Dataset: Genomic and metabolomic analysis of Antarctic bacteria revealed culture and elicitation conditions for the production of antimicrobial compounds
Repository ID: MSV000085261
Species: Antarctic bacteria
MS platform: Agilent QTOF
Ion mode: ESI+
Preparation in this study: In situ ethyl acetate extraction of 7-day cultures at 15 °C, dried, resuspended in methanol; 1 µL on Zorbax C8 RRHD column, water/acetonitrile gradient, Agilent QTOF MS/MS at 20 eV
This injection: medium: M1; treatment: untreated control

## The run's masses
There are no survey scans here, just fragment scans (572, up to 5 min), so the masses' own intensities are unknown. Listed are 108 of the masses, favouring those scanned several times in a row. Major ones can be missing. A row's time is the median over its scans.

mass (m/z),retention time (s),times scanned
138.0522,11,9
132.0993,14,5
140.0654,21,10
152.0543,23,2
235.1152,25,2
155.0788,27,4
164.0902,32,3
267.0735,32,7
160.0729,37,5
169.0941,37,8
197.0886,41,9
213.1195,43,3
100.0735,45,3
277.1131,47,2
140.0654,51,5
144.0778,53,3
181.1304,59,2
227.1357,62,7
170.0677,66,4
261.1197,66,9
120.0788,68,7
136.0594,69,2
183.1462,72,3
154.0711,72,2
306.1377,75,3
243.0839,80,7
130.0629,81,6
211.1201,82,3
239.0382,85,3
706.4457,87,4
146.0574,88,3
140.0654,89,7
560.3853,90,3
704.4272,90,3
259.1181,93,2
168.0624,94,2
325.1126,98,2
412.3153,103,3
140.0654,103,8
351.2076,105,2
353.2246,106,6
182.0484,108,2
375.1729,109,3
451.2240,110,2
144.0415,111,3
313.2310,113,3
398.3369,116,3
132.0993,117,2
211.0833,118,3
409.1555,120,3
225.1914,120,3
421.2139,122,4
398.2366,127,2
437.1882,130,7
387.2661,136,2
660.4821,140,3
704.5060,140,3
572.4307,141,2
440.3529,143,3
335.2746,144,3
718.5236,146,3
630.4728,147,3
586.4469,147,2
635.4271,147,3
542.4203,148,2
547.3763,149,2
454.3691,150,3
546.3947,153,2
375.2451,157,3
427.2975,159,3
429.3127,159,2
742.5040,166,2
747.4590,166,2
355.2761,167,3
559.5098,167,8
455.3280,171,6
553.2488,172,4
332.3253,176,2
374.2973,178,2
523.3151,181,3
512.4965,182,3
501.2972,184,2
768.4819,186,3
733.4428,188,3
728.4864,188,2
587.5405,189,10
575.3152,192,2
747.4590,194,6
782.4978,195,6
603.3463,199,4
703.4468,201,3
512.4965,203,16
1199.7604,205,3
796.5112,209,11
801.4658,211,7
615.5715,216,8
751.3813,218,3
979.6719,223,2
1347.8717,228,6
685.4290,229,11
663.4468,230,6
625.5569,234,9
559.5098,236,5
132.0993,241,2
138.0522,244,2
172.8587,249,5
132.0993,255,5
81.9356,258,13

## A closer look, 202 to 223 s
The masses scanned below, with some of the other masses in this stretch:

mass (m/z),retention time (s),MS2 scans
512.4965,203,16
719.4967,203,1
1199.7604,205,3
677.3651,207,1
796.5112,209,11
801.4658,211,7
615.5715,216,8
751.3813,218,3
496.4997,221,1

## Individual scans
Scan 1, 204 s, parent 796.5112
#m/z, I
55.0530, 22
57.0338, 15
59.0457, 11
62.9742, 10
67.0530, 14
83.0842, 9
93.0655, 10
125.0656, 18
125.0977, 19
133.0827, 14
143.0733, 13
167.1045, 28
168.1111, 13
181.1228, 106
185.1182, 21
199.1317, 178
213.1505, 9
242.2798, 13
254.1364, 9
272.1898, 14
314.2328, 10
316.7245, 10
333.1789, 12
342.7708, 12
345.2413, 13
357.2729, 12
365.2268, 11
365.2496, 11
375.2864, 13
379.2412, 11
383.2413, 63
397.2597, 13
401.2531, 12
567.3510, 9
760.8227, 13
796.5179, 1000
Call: Best ion formula, uncertain: C43H74NO12+.
Peak formulas, by exact mass:
55.0530 C4H7+
57.0338 C3H5O+
67.0530 C5H7+
83.0842 C6H11+
167.1045 C10H15O2+
181.1228 C11H17O2+
185.1182 C10H17O3+
199.1317 C11H19O3+
254.1364 C13H20NO4+
314.2328 C17H32NO4+
345.2413 C22H33O3+
365.2268 C28H29+
375.2864 C24H39O3+
379.2412 C29H31+
383.2413 C21H35O6+
401.2531 C21H37O7+
567.3510 C31H51O9+
796.5179 precursor

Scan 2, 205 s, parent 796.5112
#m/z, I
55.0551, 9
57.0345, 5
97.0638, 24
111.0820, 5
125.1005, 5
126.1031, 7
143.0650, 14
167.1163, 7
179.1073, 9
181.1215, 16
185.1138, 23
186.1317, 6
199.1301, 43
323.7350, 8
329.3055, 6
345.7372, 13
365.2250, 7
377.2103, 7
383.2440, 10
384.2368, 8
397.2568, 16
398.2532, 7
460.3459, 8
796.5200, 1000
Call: Best ion formula, uncertain: C43H74NO12+.

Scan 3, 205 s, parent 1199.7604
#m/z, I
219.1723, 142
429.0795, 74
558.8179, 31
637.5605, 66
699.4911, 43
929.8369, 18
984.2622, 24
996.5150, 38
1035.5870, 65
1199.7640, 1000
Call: Tentatively Antioxidant 1010, CC(C)(C)c1cc(CCC(=O)OCC(COC(=O)CCc2cc(C(C)(C)C)c(O)c(C(C)(C)C)c2)(COC(=O)CCc2cc(C(C)(C)C)c(O)c(C(C)(C)C)c2)COC(=O)CCc2cc(C(C)(C)C)c(O)c(C(C)(C)C)c2)cc(C(C)(C)C)c1O (C73H108O12, [M+Na]+). This scan alone may not settle the call.
Candidates for C73H108O12 [M+Na]+, with the chance of each:
Antioxidant 1010, CC(C)(C)c1cc(CCC(=O)OCC(COC(=O)CCc2cc(C(C)(C)C)c(O)c(C(C)(C)C)c2)(COC(=O)CCc2cc(C(C)(C)C)c(O)c(C(C)(C)C)c2)COC(=O)CCc2cc(C(C)(C)C)c(O)c(C(C)(C)C)c2)cc(C(C)(C)C)c1O (59%)
other (41%)

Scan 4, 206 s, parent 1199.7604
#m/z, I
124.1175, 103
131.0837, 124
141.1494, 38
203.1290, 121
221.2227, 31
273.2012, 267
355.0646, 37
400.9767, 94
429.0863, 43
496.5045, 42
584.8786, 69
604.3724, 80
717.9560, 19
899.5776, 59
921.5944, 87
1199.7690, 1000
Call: Best ion formula, uncertain: C73H108NaO12+. This scan alone may not settle the call.

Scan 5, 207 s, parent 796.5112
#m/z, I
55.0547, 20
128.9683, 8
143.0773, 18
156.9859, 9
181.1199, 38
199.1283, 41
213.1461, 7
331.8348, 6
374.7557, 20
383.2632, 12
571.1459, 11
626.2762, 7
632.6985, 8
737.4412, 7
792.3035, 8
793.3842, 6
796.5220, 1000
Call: Composition C43H74NO12+; not identified further. This scan alone may not settle the call.

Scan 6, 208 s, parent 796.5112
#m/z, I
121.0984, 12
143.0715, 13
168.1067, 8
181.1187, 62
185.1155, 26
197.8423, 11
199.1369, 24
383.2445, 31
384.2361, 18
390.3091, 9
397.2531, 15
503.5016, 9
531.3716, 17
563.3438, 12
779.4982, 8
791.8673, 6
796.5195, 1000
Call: Best ion formula, uncertain: C43H74NO12+. This scan alone may not settle the call.
Peak formulas, by exact mass:
185.1155 C10H17O3+
384.2361 C20H34NO6+
531.3716 C32H51O6+
563.3438 C28H51O11+
779.4982 C43H71O12+
796.5195 precursor

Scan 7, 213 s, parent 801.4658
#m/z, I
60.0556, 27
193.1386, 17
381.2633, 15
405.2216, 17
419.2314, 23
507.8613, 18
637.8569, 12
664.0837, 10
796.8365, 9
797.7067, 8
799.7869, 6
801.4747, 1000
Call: Likely formula C43H70O12 ([M+Na]+, ion C43H70NaO12+). This scan alone may not settle the call.

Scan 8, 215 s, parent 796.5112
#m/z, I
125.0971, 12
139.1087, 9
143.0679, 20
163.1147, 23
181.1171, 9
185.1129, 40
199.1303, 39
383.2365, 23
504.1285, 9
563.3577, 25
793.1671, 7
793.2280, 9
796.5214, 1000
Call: Appears at about the same time as scan 7, and the two masses fit one molecule, C43H70O12, as [M+Na]+ there and [M+NH4]+ here. That would make the ion C43H74NO12+.

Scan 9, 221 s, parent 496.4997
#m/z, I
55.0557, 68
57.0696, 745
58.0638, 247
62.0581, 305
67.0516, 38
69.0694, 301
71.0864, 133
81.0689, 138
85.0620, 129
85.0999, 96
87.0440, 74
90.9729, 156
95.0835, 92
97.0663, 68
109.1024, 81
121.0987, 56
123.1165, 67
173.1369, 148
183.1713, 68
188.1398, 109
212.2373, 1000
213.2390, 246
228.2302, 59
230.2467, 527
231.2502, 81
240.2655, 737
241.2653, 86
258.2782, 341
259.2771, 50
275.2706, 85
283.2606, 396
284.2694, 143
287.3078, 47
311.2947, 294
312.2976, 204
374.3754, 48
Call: Low-mass fragments fit 109.1024 C8H13+, 87.0440 C4H7O2+, 85.0999 C6H13+, 71.0864 C5H11+, 69.0694 C5H9+, 58.0638 C3H8N+, 57.0696 C4H9+.

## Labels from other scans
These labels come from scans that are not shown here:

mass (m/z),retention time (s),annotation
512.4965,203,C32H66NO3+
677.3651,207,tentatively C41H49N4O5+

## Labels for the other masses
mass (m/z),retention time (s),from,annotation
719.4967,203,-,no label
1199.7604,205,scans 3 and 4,"tentatively Antioxidant 1010, C73H108O12 [M+Na]+, usually a lab contaminant"
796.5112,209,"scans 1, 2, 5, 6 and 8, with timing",probably [M+NH4]+ of the molecule that gives 801.4658 (C43H70O12)
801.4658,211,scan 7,probably C43H70O12 [M+Na]+
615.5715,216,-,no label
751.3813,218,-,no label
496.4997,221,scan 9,no label

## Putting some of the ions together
- At 211 s, 2 masses probably come from one molecule, C43H70O12: 801.4658 [M+Na]+ and 796.5112 [M+NH4]+.